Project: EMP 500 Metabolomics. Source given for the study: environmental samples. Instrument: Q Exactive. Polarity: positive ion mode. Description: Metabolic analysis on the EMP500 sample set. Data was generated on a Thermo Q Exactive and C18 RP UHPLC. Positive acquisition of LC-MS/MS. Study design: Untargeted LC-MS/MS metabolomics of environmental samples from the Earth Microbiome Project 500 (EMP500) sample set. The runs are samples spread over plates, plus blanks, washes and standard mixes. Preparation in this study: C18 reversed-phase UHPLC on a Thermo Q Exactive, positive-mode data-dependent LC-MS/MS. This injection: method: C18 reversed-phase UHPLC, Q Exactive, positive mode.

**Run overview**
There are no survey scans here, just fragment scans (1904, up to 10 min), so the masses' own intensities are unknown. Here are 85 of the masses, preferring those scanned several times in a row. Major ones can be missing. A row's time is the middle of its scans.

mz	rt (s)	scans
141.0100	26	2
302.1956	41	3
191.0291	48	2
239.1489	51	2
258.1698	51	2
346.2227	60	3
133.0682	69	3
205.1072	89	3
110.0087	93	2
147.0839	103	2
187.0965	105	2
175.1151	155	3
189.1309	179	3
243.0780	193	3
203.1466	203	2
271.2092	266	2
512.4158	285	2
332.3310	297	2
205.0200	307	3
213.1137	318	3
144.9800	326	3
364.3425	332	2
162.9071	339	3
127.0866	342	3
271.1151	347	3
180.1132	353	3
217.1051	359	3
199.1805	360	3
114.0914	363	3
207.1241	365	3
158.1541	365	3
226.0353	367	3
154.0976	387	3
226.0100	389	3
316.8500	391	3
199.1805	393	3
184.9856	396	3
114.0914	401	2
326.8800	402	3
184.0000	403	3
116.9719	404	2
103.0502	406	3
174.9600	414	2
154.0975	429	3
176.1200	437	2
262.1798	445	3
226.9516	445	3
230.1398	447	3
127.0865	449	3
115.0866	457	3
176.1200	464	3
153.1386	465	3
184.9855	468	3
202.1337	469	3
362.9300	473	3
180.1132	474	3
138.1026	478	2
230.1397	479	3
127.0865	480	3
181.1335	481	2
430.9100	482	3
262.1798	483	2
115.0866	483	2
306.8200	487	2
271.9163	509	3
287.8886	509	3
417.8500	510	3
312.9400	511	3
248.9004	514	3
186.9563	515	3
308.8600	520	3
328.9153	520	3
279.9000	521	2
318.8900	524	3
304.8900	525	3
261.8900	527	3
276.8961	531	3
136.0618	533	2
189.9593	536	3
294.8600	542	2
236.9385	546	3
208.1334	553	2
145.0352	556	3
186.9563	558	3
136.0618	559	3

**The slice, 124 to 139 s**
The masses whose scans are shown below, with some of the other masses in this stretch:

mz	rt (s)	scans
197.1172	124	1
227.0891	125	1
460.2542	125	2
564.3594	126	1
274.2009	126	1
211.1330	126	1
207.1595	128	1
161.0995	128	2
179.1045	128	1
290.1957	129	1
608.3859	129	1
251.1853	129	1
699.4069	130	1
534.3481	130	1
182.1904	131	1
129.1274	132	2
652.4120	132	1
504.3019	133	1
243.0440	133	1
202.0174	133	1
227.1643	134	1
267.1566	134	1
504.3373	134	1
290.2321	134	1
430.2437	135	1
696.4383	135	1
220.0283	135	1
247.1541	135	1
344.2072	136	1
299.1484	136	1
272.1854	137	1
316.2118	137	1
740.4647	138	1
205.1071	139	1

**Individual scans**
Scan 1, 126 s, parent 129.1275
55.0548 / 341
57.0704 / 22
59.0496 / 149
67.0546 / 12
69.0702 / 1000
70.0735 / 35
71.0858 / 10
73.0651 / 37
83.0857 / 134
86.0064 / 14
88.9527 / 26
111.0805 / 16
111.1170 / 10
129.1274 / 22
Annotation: C8H17O+; most likely C8H16O as [M+H]+. No structure assigned. Confidence 0.94.
Peak formulas, by exact mass:
  129.1274: precursor
  83.0857: C6H11+ (loss of C2H6O)
  69.0702: C5H9+ (loss of C3H8O)
  59.0496: C3H7O+ (loss of C5H10)
  55.0548: C4H7+ (loss of C4H10O)
Possible structures for C8H16O [M+H]+ (probability):
  1-Octen-3-ol, C=CC(O)CCCCC, p=11%
  2,5-dimethylhexanal, CC(C)CCC(C)C=O, p=4%
  2-methylheptanal, CCCCCC(C)C=O, p=3%
  something else, p=82%

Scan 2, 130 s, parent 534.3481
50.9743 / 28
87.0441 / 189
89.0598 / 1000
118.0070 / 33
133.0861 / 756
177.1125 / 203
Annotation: C23H52NO12+; most likely C23H48O12 as [M+NH4]+. No structure assigned. Confidence 0.99. Likely class: Organooxygen compounds.
Peak formulas, by exact mass:
  177.1125: C8H17O4+
  133.0861: C6H13O3+
  89.0598: C4H9O2+
  87.0441: C4H7O2+

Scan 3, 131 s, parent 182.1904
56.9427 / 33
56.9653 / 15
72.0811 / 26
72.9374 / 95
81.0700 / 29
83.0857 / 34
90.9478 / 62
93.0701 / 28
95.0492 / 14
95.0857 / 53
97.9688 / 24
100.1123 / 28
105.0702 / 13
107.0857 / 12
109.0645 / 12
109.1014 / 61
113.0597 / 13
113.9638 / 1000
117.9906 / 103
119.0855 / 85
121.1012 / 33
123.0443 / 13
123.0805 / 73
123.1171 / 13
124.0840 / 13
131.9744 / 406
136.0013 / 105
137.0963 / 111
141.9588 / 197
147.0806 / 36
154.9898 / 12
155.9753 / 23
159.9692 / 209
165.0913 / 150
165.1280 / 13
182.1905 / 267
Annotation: Ion formula probably C12H24N+. Some main peaks are unassigned, so the spectrum may be mixed.

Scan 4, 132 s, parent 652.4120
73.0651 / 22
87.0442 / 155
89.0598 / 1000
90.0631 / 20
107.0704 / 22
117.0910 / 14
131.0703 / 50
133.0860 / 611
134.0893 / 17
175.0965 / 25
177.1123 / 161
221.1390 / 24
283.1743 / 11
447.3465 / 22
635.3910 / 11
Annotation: C28H58O15, [M+NH4]+: HO-PEG14-OH or an isomer (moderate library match). OCCOCCOCCOCCOCCOCCOCCOCCOCCOCCOCCOCCOCCOCCO.
Peak formulas, by exact mass:
  221.1390: C10H21O5+
  177.1123: C8H17O4+
  175.0965: C8H15O4+
  133.0860: C6H13O3+
  131.0703: C6H11O3+
  117.0910: C6H13O2+
  89.0598: C4H9O2+
  87.0442: C4H7O2+
  73.0651: C4H9O+

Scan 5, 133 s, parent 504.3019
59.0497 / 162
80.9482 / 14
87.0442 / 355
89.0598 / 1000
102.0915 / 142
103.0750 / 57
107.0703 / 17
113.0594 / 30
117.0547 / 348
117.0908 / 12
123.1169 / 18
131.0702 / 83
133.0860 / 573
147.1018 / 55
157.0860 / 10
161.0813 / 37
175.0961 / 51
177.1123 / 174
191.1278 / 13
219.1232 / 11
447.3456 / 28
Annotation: C21H46NO12+; most likely C21H42O12 as [M+NH4]+. No structure assigned. Confidence 0.94. Likely class: Carboxylic acids and derivatives.
Peak formulas, by exact mass:
  177.1123: C8H17O4+
  175.0961: C8H15O4+
  147.1018: C7H15O3+
  133.0860: C6H13O3+
  131.0702: C6H11O3+
  117.0547: C5H9O3+
  103.0750: C5H11O2+
  89.0598: C4H9O2+
  87.0442: C4H7O2+
  59.0497: C3H7O+
Possible structures for C21H42O12 [M+NH4]+ (probability):
  O=C(O)CCOCCOCCOCCOCCOCCOCCOCCOCCOCCO, p=14%
  COC(=O)COCCOCCOCCOCCOCCOCCOCCOCCOCCO, p=7%
  something else, p=79%

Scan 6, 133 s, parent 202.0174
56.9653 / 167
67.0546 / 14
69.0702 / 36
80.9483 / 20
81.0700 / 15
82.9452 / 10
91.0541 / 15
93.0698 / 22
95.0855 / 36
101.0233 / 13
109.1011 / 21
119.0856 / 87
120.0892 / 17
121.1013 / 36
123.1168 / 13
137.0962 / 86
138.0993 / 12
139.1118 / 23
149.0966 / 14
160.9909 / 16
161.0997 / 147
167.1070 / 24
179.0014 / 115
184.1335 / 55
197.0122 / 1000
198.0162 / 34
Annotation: Reads as calcium adduct ion (CaC9H8NO2+). Confidence 0.55.

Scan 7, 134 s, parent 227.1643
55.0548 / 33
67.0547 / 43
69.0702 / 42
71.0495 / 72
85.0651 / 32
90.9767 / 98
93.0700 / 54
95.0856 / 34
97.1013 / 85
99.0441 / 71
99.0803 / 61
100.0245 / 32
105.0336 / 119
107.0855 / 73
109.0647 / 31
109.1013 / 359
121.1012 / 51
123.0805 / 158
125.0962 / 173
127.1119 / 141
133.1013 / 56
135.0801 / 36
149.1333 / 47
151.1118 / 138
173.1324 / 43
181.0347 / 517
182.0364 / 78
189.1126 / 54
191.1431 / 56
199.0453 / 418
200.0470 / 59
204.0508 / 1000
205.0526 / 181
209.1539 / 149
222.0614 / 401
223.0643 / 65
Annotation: C13H23O3+; most likely C13H22O3 as [M+H]+. No structure assigned. Some main peaks are unassigned, so the spectrum may be mixed.

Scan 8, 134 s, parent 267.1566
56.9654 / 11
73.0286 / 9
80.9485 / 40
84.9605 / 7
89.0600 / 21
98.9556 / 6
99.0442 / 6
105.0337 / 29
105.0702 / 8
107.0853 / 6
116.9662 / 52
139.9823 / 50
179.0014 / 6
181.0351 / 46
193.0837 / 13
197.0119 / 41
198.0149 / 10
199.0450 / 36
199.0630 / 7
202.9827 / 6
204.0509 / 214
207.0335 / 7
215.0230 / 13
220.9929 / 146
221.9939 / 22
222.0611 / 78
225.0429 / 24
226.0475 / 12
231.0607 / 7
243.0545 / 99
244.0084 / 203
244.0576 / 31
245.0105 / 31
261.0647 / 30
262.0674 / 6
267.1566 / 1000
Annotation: Ion formula probably C13H24NaO4+. This scan alone may not settle the call.

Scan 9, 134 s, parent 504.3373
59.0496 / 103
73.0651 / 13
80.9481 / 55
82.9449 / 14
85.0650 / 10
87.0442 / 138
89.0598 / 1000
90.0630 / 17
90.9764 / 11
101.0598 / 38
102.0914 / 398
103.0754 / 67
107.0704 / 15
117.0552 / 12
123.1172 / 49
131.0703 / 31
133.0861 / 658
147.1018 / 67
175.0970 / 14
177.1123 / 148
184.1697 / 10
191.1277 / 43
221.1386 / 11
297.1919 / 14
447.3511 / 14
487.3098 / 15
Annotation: Composition C22H50NO11+; not identified further. Confidence 0.97. Likely class: Organooxygen compounds.
Peak formulas, by exact mass:
  191.1277: C9H19O4+
  177.1123: C8H17O4+
  147.1018: C7H15O3+
  133.0861: C6H13O3+
  123.1172: C9H15+
  103.0754: C5H11O2+
  89.0598: C4H9O2+
  87.0442: C4H7O2+
  59.0496: C3H7O+

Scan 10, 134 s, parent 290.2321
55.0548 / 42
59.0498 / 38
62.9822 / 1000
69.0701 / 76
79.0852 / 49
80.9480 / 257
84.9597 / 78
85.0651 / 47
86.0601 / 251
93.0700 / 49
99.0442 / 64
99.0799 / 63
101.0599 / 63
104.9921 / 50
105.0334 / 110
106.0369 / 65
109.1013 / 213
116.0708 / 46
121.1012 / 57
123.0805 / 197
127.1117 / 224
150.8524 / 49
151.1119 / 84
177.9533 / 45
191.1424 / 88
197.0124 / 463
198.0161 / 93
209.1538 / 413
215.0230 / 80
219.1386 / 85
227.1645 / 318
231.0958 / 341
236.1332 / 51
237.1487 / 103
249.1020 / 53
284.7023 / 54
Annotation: Composition C15H32NO4+; not identified further. This scan alone may not settle the call. Some main peaks are unassigned, so the spectrum may be mixed.

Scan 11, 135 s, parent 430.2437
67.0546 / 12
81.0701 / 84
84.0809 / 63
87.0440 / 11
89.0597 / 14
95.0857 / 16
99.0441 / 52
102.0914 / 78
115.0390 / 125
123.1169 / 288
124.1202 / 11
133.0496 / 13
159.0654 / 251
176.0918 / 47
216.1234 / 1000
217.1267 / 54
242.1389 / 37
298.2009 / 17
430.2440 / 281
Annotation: [M+H]+ of C21H35NO8, probably COC(=O)CCC(=O)OCCN1C(C)(C)CC(OC(=O)CCC(=O)OC)CC1(C)C. Confidence 0.78.
Peak formulas, by exact mass:
  430.2440: precursor
  216.1234: C10H18NO4+
  176.0918: C7H14NO4+
  159.0654: C7H11O4+
  123.1169: C9H15+
  115.0390: C5H7O3+
  102.0914: C5H12NO+
  99.0441: C5H7O2+
  84.0809: C5H10N+ tetrahydropyridinium (piperidine type)
  81.0701: C6H9+
Possible structures for C21H35NO8 [M+H]+ (probability):
  COC(=O)CCC(=O)OCCN1C(C)(C)CC(OC(=O)CCC(=O)OC)CC1(C)C, p=78%
  something else, p=22%

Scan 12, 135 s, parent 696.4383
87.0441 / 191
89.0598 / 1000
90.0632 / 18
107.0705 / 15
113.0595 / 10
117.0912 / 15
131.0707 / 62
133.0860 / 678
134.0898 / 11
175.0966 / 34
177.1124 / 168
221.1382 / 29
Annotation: [M+NH4]+ of C30H62O16, probably HO-PEG15-OH, OCCOCCOCCOCCOCCOCCOCCOCCOCCOCCOCCOCCOCCOCCOCCO. Confidence 0.89. Likely class: Organooxygen compounds.
Peak formulas, by exact mass:
  177.1124: C8H17O4+
  133.0860: C6H13O3+
  131.0707: C6H11O3+
  89.0598: C4H9O2+
  87.0441: C4H7O2+
Possible structures for C30H62O16 [M+NH4]+ (probability):
  HO-PEG15-OH, OCCOCCOCCOCCOCCOCCOCCOCCOCCOCCOCCOCCOCCOCCOCCO, p=89%
  something else, p=11%

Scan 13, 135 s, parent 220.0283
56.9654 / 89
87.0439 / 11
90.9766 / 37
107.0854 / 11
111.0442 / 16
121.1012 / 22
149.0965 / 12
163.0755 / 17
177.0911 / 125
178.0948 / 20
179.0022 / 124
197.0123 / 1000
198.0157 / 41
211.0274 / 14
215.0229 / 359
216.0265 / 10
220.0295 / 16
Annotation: Likely metal adduct ion. Confidence 0.87.

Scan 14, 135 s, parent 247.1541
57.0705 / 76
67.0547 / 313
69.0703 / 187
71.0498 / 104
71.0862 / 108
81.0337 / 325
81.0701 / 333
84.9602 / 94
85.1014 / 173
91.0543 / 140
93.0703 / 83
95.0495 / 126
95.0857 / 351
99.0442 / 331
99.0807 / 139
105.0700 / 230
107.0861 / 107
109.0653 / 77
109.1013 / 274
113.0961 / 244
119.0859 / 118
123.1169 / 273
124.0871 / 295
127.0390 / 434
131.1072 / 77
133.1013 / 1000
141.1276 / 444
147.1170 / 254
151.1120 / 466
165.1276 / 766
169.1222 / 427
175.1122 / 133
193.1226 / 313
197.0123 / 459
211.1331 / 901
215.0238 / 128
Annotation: C12H23O5+; most likely C12H22O5 as [M+H]+. No structure assigned. Confidence 0.95.
Peak formulas, by exact mass:
  211.1331: C12H19O3+ (loss of 2 H2O)
  193.1226: C12H17O2+ (loss of 3 H2O)
  175.1122: C12H15O+
  169.1222: C10H17O2+ (loss of C2H6O3)
  165.1276: C11H17O+
  151.1120: C10H15O+
  147.1170: C11H15+
  141.1276: C9H17O+
  133.1013: C10H13+
  131.1072: C7H15O2+
  127.0390: C6H7O3+
  123.1169: C9H15+
  119.0859: C9H11+
  113.0961: C7H13O+
  109.1013: C8H13+
  109.0653: C7H9O+
  107.0861: C8H11+
  105.0700: C8H9+
  99.0807: C6H11O+
  99.0442: C5H7O2+
  95.0857: C7H11+
  95.0495: C6H7O+
  93.0703: C7H9+
  91.0543: C7H7+
  85.1014: C6H13+
  81.0701: C6H9+
  81.0337: C5H5O+
  71.0862: C5H11+
  71.0498: C4H7O+
  69.0703: C5H9+
  67.0547: C5H7+
  57.0705: C4H9+

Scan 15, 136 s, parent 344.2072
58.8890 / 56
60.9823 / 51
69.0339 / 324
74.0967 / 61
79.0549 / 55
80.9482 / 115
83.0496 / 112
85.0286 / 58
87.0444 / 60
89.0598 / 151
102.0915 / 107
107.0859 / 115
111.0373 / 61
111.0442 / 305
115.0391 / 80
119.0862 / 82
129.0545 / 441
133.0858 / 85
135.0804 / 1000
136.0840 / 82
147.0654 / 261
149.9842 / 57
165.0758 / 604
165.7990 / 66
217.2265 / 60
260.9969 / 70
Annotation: Ion formula probably C17H30NO6+. Confidence 0.64.
Peak formulas, by exact mass:
  165.0758: C6H13O5+
  147.0654: C6H11O4+
  135.0804: C9H11O+
  133.0858: C6H13O3+
  129.0545: C6H9O3+
  119.0862: C9H11+
  115.0391: C5H7O3+
  111.0442: C6H7O2+
  107.0859: C8H11+
  89.0598: C4H9O2+
  87.0444: C4H7O2+
  85.0286: C4H5O2+
  83.0496: C5H7O+
  79.0549: C6H7+
  69.0339: C4H5O+

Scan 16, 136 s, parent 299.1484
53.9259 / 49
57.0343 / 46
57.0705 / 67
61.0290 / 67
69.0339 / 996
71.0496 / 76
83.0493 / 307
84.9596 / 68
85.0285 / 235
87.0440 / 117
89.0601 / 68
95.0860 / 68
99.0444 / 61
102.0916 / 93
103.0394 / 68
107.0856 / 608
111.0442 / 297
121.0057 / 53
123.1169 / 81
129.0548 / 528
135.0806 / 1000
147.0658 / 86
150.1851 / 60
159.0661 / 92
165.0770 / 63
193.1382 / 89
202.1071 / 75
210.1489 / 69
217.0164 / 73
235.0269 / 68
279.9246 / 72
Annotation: C15H23O6+; most likely C15H22O6 as [M+H]+. No structure assigned. Confidence 0.96.
Peak formulas, by exact mass:
  159.0661: C7H11O4+
  147.0658: C6H11O4+
  135.0806: C9H11O+
  129.0548: C6H9O3+
  123.1169: C9H15+
  111.0442: C6H7O2+
  107.0856: C8H11+
  103.0394: C4H7O3+
  99.0444: C5H7O2+
  95.0860: C7H11+
  89.0601: C4H9O2+
  87.0440: C4H7O2+
  85.0285: C4H5O2+
  83.0493: C5H7O+
  71.0496: C4H7O+
  69.0339: C4H5O+
  61.0290: C2H5O2+
  57.0705: C4H9+
  57.0343: C3H5O+
Possible structures for C15H22O6 [M+H]+ (probability):
  Cc1ccc(C2OCC(O)C(C(O)C(O)CO)O2)cc1C, p=14%
  Cc1ccc(C2OC(CO)C(O)C(C(O)CO)O2)cc1C, p=11%
  Cc1ccc(C2OCC(O)C(C(O)C(O)CO)O2)c(C)c1, p=5%
  something else, p=70%

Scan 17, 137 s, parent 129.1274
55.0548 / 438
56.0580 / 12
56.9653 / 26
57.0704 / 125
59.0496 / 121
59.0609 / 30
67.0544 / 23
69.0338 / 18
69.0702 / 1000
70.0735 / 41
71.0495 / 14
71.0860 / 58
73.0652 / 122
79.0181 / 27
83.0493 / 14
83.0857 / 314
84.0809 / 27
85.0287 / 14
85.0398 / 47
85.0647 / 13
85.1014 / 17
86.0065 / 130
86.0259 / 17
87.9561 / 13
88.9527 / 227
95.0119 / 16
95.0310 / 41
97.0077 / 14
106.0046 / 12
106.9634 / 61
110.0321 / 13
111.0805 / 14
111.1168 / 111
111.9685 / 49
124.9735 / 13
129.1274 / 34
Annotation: C8H17O+; most likely C8H16O as [M+H]+. No structure assigned. Confidence 0.95.
Peak formulas, by exact mass:
  129.1274: precursor
  111.1168: C8H15+ (loss of H2O)
  83.0857: C6H11+ (loss of C2H6O)
  73.0652: C4H9O+ (loss of C4H8)
  71.0860: C5H11+ (loss of C3H6O)
  69.0702: C5H9+ (loss of C3H8O)
  59.0496: C3H7O+ (loss of C5H10)
  57.0704: C4H9+ (loss of C4H8O)
  55.0548: C4H7+ (loss of C4H10O)

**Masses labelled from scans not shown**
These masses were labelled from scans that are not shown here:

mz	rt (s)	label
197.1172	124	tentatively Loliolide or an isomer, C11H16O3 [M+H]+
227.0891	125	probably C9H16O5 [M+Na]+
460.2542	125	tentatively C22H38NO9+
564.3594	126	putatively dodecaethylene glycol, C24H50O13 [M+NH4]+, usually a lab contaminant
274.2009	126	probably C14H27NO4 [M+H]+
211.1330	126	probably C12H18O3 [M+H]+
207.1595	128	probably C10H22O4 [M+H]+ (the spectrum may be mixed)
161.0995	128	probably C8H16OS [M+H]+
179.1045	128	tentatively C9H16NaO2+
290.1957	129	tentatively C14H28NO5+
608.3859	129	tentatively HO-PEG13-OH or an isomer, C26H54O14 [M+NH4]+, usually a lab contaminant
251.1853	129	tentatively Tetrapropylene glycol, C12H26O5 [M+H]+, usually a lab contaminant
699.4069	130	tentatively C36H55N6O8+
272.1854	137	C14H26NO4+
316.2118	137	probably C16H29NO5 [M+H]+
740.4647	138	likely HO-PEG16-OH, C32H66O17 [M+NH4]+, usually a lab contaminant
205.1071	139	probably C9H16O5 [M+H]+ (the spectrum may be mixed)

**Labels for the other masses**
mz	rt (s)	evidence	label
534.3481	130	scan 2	probably C23H48O12 [M+NH4]+
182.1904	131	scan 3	tentatively C12H24N+ (the spectrum may be mixed)
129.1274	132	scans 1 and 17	probably C8H16O [M+H]+
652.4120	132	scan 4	tentatively HO-PEG14-OH or an isomer, C28H58O15 [M+NH4]+, usually a lab contaminant
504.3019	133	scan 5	probably C21H42O12 [M+NH4]+
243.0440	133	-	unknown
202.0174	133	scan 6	probably a calcium adduct ion
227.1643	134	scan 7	probably C13H22O3 [M+H]+ (the spectrum may be mixed)
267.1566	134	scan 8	tentatively C13H24NaO4+
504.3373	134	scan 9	C22H50NO11+, in a PEG-type series, so probably a contaminant
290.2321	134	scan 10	probably C15H32NO4+ (the spectrum may be mixed)
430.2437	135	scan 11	likely COC(=O)CCC(=O)OCCN1C(C)(C)CC(OC(=O)CCC(=O)OC)CC1(C)C, C21H35NO8 [M+H]+, usually a lab contaminant
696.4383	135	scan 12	likely HO-PEG15-OH, C30H62O16 [M+NH4]+, usually a lab contaminant
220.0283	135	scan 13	probably a metal adduct ion
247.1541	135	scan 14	probably C12H22O5 [M+H]+
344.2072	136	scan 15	tentatively C17H30NO6+
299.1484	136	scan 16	probably C15H22O6 [M+H]+